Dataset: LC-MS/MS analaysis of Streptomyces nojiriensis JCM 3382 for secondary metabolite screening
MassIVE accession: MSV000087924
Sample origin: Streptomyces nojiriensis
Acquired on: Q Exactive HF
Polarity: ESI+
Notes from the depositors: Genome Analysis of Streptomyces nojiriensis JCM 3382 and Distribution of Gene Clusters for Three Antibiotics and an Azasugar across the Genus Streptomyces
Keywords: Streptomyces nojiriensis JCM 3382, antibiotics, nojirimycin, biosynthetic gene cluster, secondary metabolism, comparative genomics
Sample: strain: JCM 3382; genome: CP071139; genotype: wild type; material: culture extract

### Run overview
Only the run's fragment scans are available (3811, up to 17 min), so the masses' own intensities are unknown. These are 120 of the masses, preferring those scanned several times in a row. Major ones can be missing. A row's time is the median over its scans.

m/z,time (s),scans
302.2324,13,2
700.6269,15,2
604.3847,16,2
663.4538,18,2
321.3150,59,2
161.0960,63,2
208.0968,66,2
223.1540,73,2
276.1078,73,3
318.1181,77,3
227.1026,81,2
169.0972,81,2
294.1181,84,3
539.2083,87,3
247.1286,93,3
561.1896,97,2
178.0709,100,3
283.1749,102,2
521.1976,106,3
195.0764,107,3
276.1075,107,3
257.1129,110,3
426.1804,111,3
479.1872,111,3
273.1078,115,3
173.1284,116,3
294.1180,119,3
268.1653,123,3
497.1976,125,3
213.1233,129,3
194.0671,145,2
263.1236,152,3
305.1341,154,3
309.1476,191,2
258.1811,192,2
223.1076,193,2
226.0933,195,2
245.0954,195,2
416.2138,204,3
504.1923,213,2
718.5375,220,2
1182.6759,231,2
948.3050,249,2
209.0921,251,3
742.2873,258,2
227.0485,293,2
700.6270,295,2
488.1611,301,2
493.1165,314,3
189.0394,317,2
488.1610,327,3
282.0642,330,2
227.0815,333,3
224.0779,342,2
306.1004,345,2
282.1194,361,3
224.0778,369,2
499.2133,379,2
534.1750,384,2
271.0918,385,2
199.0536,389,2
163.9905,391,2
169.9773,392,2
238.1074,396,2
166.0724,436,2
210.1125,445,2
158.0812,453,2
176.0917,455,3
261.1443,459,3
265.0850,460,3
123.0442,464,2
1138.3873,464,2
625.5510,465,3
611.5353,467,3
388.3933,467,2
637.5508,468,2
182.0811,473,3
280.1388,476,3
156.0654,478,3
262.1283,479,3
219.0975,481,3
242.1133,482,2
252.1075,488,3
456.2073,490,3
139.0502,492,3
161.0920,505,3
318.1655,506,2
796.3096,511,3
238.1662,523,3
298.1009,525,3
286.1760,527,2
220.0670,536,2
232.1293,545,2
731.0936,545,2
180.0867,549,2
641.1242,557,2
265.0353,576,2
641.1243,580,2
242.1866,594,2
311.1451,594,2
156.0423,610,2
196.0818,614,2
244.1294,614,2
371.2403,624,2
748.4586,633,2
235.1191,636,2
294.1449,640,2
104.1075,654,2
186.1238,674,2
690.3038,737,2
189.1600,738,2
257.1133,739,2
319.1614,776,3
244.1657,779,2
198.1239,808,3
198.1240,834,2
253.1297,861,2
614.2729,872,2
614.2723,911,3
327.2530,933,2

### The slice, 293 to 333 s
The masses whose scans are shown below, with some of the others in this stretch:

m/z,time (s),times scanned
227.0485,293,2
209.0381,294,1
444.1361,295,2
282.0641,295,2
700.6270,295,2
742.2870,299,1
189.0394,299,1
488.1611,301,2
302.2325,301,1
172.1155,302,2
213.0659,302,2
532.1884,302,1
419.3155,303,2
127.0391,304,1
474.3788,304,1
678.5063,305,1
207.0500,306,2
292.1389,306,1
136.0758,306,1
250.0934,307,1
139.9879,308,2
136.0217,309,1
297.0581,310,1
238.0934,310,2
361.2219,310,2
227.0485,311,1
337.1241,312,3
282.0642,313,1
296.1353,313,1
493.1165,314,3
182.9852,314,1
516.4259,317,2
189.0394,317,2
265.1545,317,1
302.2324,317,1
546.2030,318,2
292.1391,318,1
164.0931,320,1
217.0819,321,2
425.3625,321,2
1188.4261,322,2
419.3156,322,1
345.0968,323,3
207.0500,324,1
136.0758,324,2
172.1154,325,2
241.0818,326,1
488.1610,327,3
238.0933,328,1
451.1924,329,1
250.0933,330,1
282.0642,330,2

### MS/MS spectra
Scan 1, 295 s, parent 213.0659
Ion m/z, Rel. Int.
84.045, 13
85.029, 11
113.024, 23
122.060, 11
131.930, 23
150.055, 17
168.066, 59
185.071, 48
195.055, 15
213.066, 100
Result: Ion C12H9N2O2+, likely [M+H]+ of C12H8N2O2; structure open.

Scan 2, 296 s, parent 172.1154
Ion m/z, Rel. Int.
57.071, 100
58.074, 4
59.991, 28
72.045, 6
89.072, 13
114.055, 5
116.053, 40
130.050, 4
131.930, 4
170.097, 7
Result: Ion C9H18NS+, likely [M+H]+ of C9H17NS; structure open.
Candidates for C9H17NS [M+H]+, with the chance of each: 0.15 CC(C)CCCCCN=C=S (in silico); 0.09 1-isothiocyanato-2,4,4-trimethylpentane, CC(CN=C=S)CC(C)(C)C; 0.07 2-isothiocyanato-2,4,4-trimethylpentane, CC(C)(C)CC(C)(C)N=C=S; 0.69 not listed
Peaks: 116.053: C5H10NS+ (C4H8 lost); 59.991: CH2NS+; 57.071: C4H9+

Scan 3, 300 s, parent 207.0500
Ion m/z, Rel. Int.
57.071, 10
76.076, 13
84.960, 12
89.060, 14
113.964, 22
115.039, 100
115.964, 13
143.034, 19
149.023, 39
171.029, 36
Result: Ion C7H11O7+, likely [M+H]+ of C7H10O7; structure open.
Candidates for C7H10O7 [M+H]+, with the chance of each: 0.06 Homocitric acid, O=C(O)CCC(O)(CC(=O)O)C(=O)O; 0.04 Homoisocitric acid, O=C(O)CCC(C(=O)O)C(O)C(=O)O; 0.90 not listed
Peaks: 171.029: C7H7O5+ (2 H2O lost); 143.034: C6H7O4+ (CH2O2 + H2O lost); 115.039: C5H7O3+ (C2H4O4 lost); 89.060: C4H9O2+; 57.071: C4H9+

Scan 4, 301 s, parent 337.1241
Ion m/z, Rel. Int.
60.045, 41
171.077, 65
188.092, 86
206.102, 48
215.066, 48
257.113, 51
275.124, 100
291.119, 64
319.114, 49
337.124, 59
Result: Ion C12H21N2O9+, likely [M+H]+ of C12H20N2O9; structure open.
Peaks: 337.124: C12H21N2O9+ precursor; 319.114: C12H19N2O8+ (H2O lost); 291.119: C11H19N2O7+ (CH2O2 lost); 275.124: C11H19N2O6+ (CH2O3 lost); 257.113: C11H17N2O5+ (CH4O4 lost); 215.066: C8H11N2O5+; 206.102: C8H16NO5+; 188.092: C8H14NO4+; 171.077: C7H11N2O3+; 60.045: C2H6NO+

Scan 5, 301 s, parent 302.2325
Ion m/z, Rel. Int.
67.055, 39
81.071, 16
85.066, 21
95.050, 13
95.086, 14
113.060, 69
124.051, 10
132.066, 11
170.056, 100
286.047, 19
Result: Ion formula probably C16H32NO4+. The call may need more than this one scan.
Peaks: 113.060: C6H9O2+; 95.086: C7H11+; 95.050: C6H7O+; 85.066: C5H9O+; 81.071: C6H9+; 67.055: C5H7+

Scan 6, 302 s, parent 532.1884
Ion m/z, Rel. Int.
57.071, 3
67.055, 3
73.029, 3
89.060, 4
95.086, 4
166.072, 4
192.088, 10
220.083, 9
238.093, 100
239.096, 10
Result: Ion formula probably C20H30N5O12+.
Peaks: 89.060: C4H9O2+

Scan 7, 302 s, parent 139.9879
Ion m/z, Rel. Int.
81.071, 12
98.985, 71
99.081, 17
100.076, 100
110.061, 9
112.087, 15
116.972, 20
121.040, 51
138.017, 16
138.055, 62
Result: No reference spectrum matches. No formula scored well.

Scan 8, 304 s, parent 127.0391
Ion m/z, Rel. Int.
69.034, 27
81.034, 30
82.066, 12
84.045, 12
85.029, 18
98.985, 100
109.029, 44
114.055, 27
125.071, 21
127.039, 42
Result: Ion formula probably C6H7O3+. May be an in-source fragment.

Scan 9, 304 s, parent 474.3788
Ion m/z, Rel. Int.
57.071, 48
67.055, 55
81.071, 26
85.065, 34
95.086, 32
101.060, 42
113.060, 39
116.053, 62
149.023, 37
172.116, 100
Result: Ion formula probably C26H52NO6+. The call may need more than this one scan.
Peaks: 149.023: C8H5O3+; 113.060: C6H9O2+; 101.060: C5H9O2+; 95.086: C7H11+; 85.065: C5H9O+; 81.071: C6H9+; 67.055: C5H7+; 57.071: C4H9+

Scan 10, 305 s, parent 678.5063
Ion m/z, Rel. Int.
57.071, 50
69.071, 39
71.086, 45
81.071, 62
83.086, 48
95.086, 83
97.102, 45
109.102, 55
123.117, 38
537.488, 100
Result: Level 3: PE 31:0 | C36H72NO8P | [M+H]+. Only the total of carbons and double bonds is known.
Peaks: 537.488: C34H65O4+; 123.117: C9H15+; 109.102: C8H13+; 97.102: C7H13+; 95.086: C7H11+; 83.086: C6H11+; 81.071: C6H9+; 71.086: C5H11+; 69.071: C5H9+; 57.071: C4H9+

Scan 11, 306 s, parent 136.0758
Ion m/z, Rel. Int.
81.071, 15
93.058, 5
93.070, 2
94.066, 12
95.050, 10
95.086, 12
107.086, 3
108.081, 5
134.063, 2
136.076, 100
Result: Composition C8H10NO+; not identified further.
Peaks: 136.076: C8H10NO+ precursor; 108.081: C7H10N+ (CO lost); 95.050: C6H7O+ (C2H3N lost); 94.066: C6H8N+ (C2H2O lost); 93.070: C7H9+ (HNCO lost); 93.058: C6H7N+•; 81.071: C6H9+ (C2HNO lost)

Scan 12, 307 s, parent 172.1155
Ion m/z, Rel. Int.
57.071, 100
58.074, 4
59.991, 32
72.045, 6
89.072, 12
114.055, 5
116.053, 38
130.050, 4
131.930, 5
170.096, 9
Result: Ion C9H18NS+, likely [M+H]+ of C9H17NS; structure open.
Candidates for C9H17NS [M+H]+, with the chance of each: 0.15 CC(C)CCCCCN=C=S (in silico); 0.09 1-isothiocyanato-2,4,4-trimethylpentane, CC(CN=C=S)CC(C)(C)C; 0.07 2-isothiocyanato-2,4,4-trimethylpentane, CC(C)(C)CC(C)(C)N=C=S; 0.69 not listed
Peaks: 116.053: C5H10NS+ (C4H8 lost); 59.991: CH2NS+; 57.071: C4H9+

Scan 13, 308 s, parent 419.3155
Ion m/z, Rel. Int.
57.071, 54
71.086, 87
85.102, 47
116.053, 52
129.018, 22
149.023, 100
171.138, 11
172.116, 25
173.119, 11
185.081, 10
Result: Ion C26H43O4+, likely [M+H]+ of C26H42O4; structure open. Likely class: Benzene and substituted derivatives.
Candidates for C26H42O4 [M+H]+, with the chance of each: 0.35 Maxacalcitol, C=C1C(=CC=C2CCCC3(C)C2CCC3C(C)OCCC(C)(C)O)CC(O)CC1O; 0.06 Diisononyl phthalate, CC(C)CCCCCCOC(=O)c1ccccc1C(=O)OCCCCCCC(C)C; 0.05 bis(4,5-dimethylheptyl) benzene-1,2-dicarboxylate, CCC(C)C(C)CCCOC(=O)c1ccccc1C(=O)OCCCC(C)C(C)CC; 0.05 bis(4,5,5-trimethylhexyl) benzene-1,2-dicarboxylate, CC(CCCOC(=O)c1ccccc1C(=O)OCCCC(C)C(C)(C)C)C(C)(C)C; 0.05 bis(4,6-dimethylheptyl) benzene-1,2-dicarboxylate, CC(C)CC(C)CCCOC(=O)c1ccccc1C(=O)OCCCC(C)CC(C)C; 0.44 not listed
Peaks: 185.081: C9H13O4+; 171.138: C10H19O2+; 149.023: C8H5O3+; 129.018: C5H5O4+; 85.102: C6H13+; 71.086: C5H11+; 57.071: C4H9+

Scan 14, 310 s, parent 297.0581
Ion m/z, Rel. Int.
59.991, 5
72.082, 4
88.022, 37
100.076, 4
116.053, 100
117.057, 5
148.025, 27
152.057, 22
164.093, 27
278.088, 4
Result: [M+H]+ of C10H20N2S4. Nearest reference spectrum Disulfiram, CCN(CC)C(=S)SSC(=S)N(CC)CC; the fit is partial, so an isomer is as likely. (Organic nitrogen compounds / Organonitrogen compounds)

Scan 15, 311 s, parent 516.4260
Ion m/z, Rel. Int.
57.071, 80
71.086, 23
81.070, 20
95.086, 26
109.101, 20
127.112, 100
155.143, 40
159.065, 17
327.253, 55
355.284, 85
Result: Ion C29H58NO6+, likely [M+NH4]+ of C29H54O6; structure open. Likely class: Glycerolipids.
Peaks: 327.253: C19H35O4+; 159.065: C7H11O4+; 155.143: C10H19O+; 127.112: C8H15O+; 109.101: C8H13+; 95.086: C7H11+; 81.070: C6H9+; 71.086: C5H11+; 57.071: C4H9+

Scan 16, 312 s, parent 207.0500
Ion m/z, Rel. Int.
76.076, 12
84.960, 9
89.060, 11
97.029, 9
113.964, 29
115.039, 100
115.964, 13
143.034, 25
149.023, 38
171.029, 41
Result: Ion C7H11O7+, likely [M+H]+ of C7H10O7; structure open.
Candidates for C7H10O7 [M+H]+, with the chance of each: 0.06 Homocitric acid, O=C(O)CCC(O)(CC(=O)O)C(=O)O; 0.04 Homoisocitric acid, O=C(O)CCC(C(=O)O)C(O)C(=O)O; 0.90 not listed
Peaks: 171.029: C7H7O5+ (2 H2O lost); 143.034: C6H7O4+ (CH2O2 + H2O lost); 115.039: C5H7O3+ (C2H4O4 lost); 97.029: C5H5O2+; 89.060: C4H9O2+

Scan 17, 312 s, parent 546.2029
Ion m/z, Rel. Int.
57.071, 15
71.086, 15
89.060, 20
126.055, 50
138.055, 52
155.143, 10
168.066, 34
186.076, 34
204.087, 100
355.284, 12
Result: Tentatively CC(=O)NC1C(OC2OC(CO)C(OC3OC(CO)C(O)C(O)C3O)C(O)C2O)OC(CO)C(O)C1O or a related isomer (C20H35NO16, [M+H]+). Likely class: Organooxygen compounds.
Peaks: 204.087: C8H14NO5+; 186.076: C8H12NO4+; 168.066: C8H10NO3+; 155.143: C10H19O+; 138.055: C7H8NO2+; 126.055: C6H8NO2+; 89.060: C4H9O2+; 71.086: C5H11+; 57.071: C4H9+

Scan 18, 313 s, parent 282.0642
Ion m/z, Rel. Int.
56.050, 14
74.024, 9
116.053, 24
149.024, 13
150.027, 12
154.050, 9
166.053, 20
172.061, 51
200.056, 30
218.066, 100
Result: Ion C9H16NO7S+, likely [M+H]+ of C9H15NO7S; structure open. Likely class: Carboxylic acids and derivatives.
Candidates for C9H15NO7S [M+H]+, with the chance of each: 0.07 C[S+]([O-])CCC(NC(=O)C(O)CC(=O)O)C(=O)O (in silico); 0.03 CS(=O)CCC(NC(=O)CC(O)C(=O)O)C(=O)O (in silico); 0.90 not listed
Peaks: 218.066: C8H12NO6+ (CH4OS lost); 200.056: C8H10NO5+; 172.061: C7H10NO4+; 166.053: C5H12NO3S+; 154.050: C7H8NO3+; 149.024: C8H5O3+; 116.053: C5H10NS+; 74.024: C2H4NO2+; 56.050: C3H6N+

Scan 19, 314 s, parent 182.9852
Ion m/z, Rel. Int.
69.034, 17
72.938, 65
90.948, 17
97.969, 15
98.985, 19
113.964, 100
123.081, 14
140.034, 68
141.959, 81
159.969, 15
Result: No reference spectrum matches. No formula scored well.

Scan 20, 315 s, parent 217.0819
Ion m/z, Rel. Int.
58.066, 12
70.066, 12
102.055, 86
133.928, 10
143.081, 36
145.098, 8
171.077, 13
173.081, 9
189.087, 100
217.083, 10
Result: Ion C8H13N2O5+, likely [M+H]+ of C8H12N2O5; structure open. Likely class: Carboxylic acids and derivatives.
Candidates, with the chance of each: 0.19 2-[4-(carboxymethyl)-3-oxopiperazin-1-yl]acetic acid, O=C(O)CN1CCN(CC(=O)O)C(=O)C1 as [M+H]+; 0.13 Ethylenediaminetriacetic acid, O=C(O)CNCCN(CC(=O)O)CC(=O)O as [M+H-H2O]+; 0.03 CC(C(=O)O)N1CC(C(=O)O)NCC1=O as [M+H]+ (in silico); 0.65 not listed
Peaks: 217.083: C8H13N2O5+ precursor; 189.087: C7H13N2O4+ (CO lost); 171.077: C7H11N2O3+ (CH2O2 lost); 145.098: C6H13N2O2+ (C2O3 lost); 143.081: C6H11N2O2+ (C2H2O3 lost); 102.055: C4H8NO2+; 70.066: C4H8N+; 58.066: C3H8N+

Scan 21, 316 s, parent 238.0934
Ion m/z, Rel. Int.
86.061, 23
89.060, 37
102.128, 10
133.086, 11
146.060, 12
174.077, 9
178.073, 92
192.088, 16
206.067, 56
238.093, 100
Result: Ion formula probably C9H12N5O3+. The call may need more than this one scan.
Candidates for C9H11N5O3 [M+H]+, with the chance of each: 0.12 Sepiapterin, CC(O)C(=O)C1=Nc2c([nH]c(N)nc2=O)NC1; 0.88 not listed
Peaks: 238.093: C9H12N5O3+ precursor; 206.067: C8H8N5O2+ (CH4O lost); 192.088: C8H10N5O+ (CH2O2 lost); 178.073: C7H8N5O+ (C2H4O2 lost); 89.060: C4H9O2+; 86.061: C4H8NO+

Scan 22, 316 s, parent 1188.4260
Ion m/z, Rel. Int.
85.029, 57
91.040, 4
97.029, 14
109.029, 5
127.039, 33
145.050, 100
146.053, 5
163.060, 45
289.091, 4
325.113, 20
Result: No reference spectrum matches. No formula scored well. Fragments with one fitting formula: 127.039 C6H7O3+, 97.029 C5H5O2+, 85.029 C4H5O2+.

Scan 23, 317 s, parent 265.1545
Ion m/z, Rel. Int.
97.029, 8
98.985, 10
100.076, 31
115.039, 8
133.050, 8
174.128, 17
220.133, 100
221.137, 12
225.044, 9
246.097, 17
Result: Ion C14H21N2O3+, likely [M+H]+ of C14H20N2O3; structure open. Likely class: Carboxylic acids and derivatives.
Peaks: 220.133: C13H18NO2+ (CH3NO lost); 174.128: C12H16N+ (C2H5NO3 lost); 115.039: C5H7O3+; 100.076: C5H10NO+; 97.029: C5H5O2+

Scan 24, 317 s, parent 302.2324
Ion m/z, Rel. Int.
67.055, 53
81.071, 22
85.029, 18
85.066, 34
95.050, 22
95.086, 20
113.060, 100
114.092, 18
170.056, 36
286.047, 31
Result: Ion C16H32NO4+, likely [M+NH4]+ of C16H28O4; structure open.
Peaks: 113.060: C6H9O2+; 95.086: C7H11+; 95.050: C6H7O+; 85.066: C5H9O+; 85.029: C4H5O2+; 81.071: C6H9+; 67.055: C5H7+

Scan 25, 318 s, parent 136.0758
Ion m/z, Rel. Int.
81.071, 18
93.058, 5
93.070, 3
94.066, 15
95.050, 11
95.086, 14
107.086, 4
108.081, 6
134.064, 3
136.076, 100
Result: Composition C8H10NO+; not identified further.
Peaks: 136.076: C8H10NO+ precursor; 108.081: C7H10N+ (CO lost); 95.050: C6H7O+ (C2H3N lost); 94.066: C6H8N+ (C2H2O lost); 93.070: C7H9+ (HNCO lost); 93.058: C6H7N+•; 81.071: C6H9+ (C2HNO lost)

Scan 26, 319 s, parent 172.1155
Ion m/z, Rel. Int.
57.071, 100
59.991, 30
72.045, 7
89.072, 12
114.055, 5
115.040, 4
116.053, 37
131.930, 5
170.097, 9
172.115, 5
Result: Ion C9H18NS+, likely [M+H]+ of C9H17NS; structure open.
Candidates for C9H17NS [M+H]+, with the chance of each: 0.15 CC(C)CCCCCN=C=S (in silico); 0.09 1-isothiocyanato-2,4,4-trimethylpentane, CC(CN=C=S)CC(C)(C)C; 0.07 2-isothiocyanato-2,4,4-trimethylpentane, CC(C)(C)CC(C)(C)N=C=S; 0.69 not listed
Peaks: 172.115: C9H18NS+ precursor; 116.053: C5H10NS+ (C4H8 lost); 59.991: CH2NS+; 57.071: C4H9+

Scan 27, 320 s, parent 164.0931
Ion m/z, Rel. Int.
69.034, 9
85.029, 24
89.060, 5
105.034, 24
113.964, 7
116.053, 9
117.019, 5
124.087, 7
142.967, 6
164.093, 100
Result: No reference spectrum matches. No formula scored well. Mass differences fit C2H5NO2 to 89.060. Fragments with one fitting formula: 89.060 C4H9O2+. Possible markers: 89.060 (polyethylene glycol unit).

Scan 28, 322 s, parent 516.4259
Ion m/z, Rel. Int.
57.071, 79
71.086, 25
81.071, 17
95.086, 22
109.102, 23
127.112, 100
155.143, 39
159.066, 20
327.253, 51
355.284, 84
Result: Ion C29H58NO6+, likely [M+NH4]+ of C29H54O6; structure open. Likely class: Glycerolipids.
Peaks: 327.253: C19H35O4+; 159.066: C7H11O4+; 155.143: C10H19O+; 127.112: C8H15O+; 109.102: C8H13+; 95.086: C7H11+; 81.071: C6H9+; 71.086: C5H11+; 57.071: C4H9+

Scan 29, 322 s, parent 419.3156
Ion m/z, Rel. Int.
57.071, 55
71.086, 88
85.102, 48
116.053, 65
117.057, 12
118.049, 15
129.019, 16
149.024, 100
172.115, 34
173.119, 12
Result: Ion C26H43O4+, likely [M+H]+ of C26H42O4; structure open. Likely class: Benzene and substituted derivatives.
Candidates for C26H42O4 [M+H]+, with the chance of each: 0.26 Maxacalcitol, C=C1C(=CC=C2CCCC3(C)C2CCC3C(C)OCCC(C)(C)O)CC(O)CC1O; 0.07 Octyl decyl phthalate, CCCCCCCCCCOC(=O)c1ccccc1C(=O)OCCCCCCCC; 0.07 Diisononyl phthalate, CC(C)CCCCCCOC(=O)c1ccccc1C(=O)OCCCCCCC(C)C; 0.05 bis(4,5-dimethylheptyl) benzene-1,2-dicarboxylate, CCC(C)C(C)CCCOC(=O)c1ccccc1C(=O)OCCCC(C)C(C)CC; 0.04 bis(4,6-dimethylheptyl) benzene-1,2-dicarboxylate, CC(C)CC(C)CCCOC(=O)c1ccccc1C(=O)OCCCC(C)CC(C)C; 0.51 not listed
Peaks: 149.024: C8H5O3+; 129.019: C5H5O4+; 85.102: C6H13+; 71.086: C5H11+; 57.071: C4H9+

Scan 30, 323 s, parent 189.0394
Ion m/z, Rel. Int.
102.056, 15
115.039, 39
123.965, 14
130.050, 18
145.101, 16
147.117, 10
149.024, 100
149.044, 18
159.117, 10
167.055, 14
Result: Composition C7H9O6+; not identified further. Another ion of the same compound would help confirm this. Much of the strong signal is not assigned to this ion.

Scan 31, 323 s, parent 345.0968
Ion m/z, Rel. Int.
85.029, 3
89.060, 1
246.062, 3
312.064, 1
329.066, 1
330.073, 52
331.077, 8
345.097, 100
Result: Composition C18H17O7+; not identified further.

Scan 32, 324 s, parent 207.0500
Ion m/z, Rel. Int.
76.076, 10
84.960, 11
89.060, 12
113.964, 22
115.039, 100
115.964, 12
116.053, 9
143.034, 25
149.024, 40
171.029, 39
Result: Ion C7H11O7+, likely [M+H]+ of C7H10O7; structure open.
Candidates for C7H10O7 [M+H]+, with the chance of each: 0.06 Homocitric acid, O=C(O)CCC(O)(CC(=O)O)C(=O)O; 0.04 Homoisocitric acid, O=C(O)CCC(C(=O)O)C(O)C(=O)O; 0.90 not listed
Peaks: 171.029: C7H7O5+ (2 H2O lost); 143.034: C6H7O4+ (CH2O2 + H2O lost); 115.039: C5H7O3+ (C2H4O4 lost); 89.060: C4H9O2+

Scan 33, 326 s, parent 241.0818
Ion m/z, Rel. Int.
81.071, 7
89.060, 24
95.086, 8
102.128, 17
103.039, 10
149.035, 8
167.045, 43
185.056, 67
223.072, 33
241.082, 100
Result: Tentatively Cc1cn2c(nc1=O)OC1C(O)C(CO)OC12 (C10H12N2O5, [M+H]+).
Candidates for C10H12N2O5 [M+H]+, with the chance of each: 0.63 Cc1cn2c(nc1=O)OC1C(O)C(CO)OC12; 0.37 not listed
Peaks: 241.082: C10H13N2O5+ precursor; 223.072: C10H11N2O4+ (H2O lost); 185.056: C7H9N2O4+ (C3H4O lost); 167.045: C7H7N2O3+ (C3H6O2 lost); 149.035: C7H5N2O2+ (C3H8O3 lost); 103.039: C4H7O3+; 95.086: C7H11+; 89.060: C4H9O2+; 81.071: C6H9+

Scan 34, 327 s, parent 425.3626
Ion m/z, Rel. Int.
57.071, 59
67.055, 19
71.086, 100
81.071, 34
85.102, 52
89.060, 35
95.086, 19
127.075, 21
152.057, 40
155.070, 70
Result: Ion C26H49O4+, likely [M+H]+ of C26H48O4; structure open.
Candidates for C26H48O4 [M+H]+, with the chance of each: 0.19 DINCH, CC(C)CCCCCCOC(=O)C1CCCCC1C(=O)OCCCCCCC(C)C; 0.10 CC(C)CCCCCCCCCCCCCCCOC(=O)C1CCCCC1C(=O)O; 0.71 not listed
Peaks: 155.070: C8H11O3+; 127.075: C7H11O2+; 95.086: C7H11+; 85.102: C6H13+; 81.071: C6H9+; 71.086: C5H11+; 67.055: C5H7+; 57.071: C4H9+

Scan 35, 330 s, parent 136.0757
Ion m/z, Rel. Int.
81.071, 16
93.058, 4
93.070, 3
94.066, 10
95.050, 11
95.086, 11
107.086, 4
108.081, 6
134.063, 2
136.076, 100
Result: Composition C8H10NO+; not identified further.
Peaks: 136.076: C8H10NO+ precursor; 108.081: C7H10N+ (CO lost); 95.050: C6H7O+ (C2H3N lost); 94.066: C6H8N+ (C2H2O lost); 93.070: C7H9+ (HNCO lost); 93.058: C6H7N+•; 81.071: C6H9+ (C2HNO lost)

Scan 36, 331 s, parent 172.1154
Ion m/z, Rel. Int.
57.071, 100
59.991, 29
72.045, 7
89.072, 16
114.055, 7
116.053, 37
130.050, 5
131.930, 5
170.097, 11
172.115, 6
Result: Ion C9H18NS+, likely [M+H]+ of C9H17NS; structure open.
Candidates for C9H17NS [M+H]+, with the chance of each: 0.15 CC(C)CCCCCN=C=S (in silico); 0.09 1-isothiocyanato-2,4,4-trimethylpentane, CC(CN=C=S)CC(C)(C)C; 0.07 2-isothiocyanato-2,4,4-trimethylpentane, CC(C)(C)CC(C)(C)N=C=S; 0.69 not listed
Peaks: 172.115: C9H18NS+ precursor; 116.053: C5H10NS+ (C4H8 lost); 59.991: CH2NS+; 57.071: C4H9+

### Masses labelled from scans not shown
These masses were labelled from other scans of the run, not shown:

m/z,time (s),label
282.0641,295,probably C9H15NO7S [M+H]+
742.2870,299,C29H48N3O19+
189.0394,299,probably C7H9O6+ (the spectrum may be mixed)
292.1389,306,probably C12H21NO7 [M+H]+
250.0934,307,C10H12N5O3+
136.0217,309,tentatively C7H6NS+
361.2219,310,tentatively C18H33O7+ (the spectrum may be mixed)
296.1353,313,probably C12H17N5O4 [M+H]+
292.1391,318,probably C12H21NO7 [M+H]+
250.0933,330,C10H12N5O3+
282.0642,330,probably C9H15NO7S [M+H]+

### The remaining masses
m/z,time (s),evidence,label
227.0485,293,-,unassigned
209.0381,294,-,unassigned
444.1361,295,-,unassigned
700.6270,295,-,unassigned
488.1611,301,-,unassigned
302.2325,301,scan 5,tentatively C16H32NO4+
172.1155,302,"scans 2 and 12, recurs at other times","probably C9H17NS [M+H]+ (perhaps background, or a peak's tail)"
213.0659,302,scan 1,probably C12H8N2O2 [M+H]+
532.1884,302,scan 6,tentatively C20H30N5O12+
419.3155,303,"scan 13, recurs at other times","probably C26H42O4 [M+H]+ (perhaps background, or a peak's tail)"
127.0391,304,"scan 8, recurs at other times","tentatively C6H7O3+ (perhaps background, or a peak's tail)"
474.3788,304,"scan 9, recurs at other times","tentatively C26H52NO6+ (perhaps background, or a peak's tail)"
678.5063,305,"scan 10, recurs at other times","PE 31:0, C36H72NO8P [M+H]+ (perhaps background, or a peak's tail)"
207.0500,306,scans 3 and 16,probably C7H10O7 [M+H]+
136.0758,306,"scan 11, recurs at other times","C8H10NO+ (perhaps background, or a peak's tail)"
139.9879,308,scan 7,unassigned
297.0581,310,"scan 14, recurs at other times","tentatively Disulfiram or an isomer, C10H20N2S4 [M+H]+ (perhaps background, or a peak's tail)"
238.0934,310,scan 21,tentatively C9H12N5O3+
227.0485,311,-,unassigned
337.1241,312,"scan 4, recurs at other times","probably C12H20N2O9 [M+H]+ (perhaps background, or a peak's tail)"
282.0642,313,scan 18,probably C9H15NO7S [M+H]+
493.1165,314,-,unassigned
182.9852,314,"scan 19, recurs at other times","unassigned (perhaps background, or a peak's tail)"
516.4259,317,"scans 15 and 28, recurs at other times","probably C29H54O6 [M+NH4]+ (perhaps background, or a peak's tail)"
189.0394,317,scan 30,probably C7H9O6+ (the spectrum may be mixed)
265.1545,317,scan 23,probably C14H20N2O3 [M+H]+
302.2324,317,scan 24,probably C16H28O4 [M+NH4]+
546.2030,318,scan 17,"tentatively CC(=O)NC1C(OC2OC(CO)C(OC3OC(CO)C(O)C(O)C3O)C(O)C2O)OC(CO)C(O)C1O or an isomer, C20H35NO16 [M+H]+"
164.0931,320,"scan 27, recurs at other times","unassigned (perhaps background, or a peak's tail)"
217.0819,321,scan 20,probably C8H12N2O5 [M+H]+
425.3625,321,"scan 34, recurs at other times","probably C26H48O4 [M+H]+ (perhaps background, or a peak's tail)"
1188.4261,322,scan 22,unassigned
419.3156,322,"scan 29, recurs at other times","probably C26H42O4 [M+H]+ (perhaps background, or a peak's tail)"
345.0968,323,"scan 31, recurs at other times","probably C18H17O7+ (perhaps background, or a peak's tail)"
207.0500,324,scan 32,probably C7H10O7 [M+H]+
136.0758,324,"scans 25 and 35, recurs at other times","C8H10NO+ (perhaps background, or a peak's tail)"
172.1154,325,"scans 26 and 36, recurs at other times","probably C9H17NS [M+H]+ (perhaps background, or a peak's tail)"
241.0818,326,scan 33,"tentatively Cc1cn2c(nc1=O)OC1C(O)C(CO)OC12, C10H12N2O5 [M+H]+"
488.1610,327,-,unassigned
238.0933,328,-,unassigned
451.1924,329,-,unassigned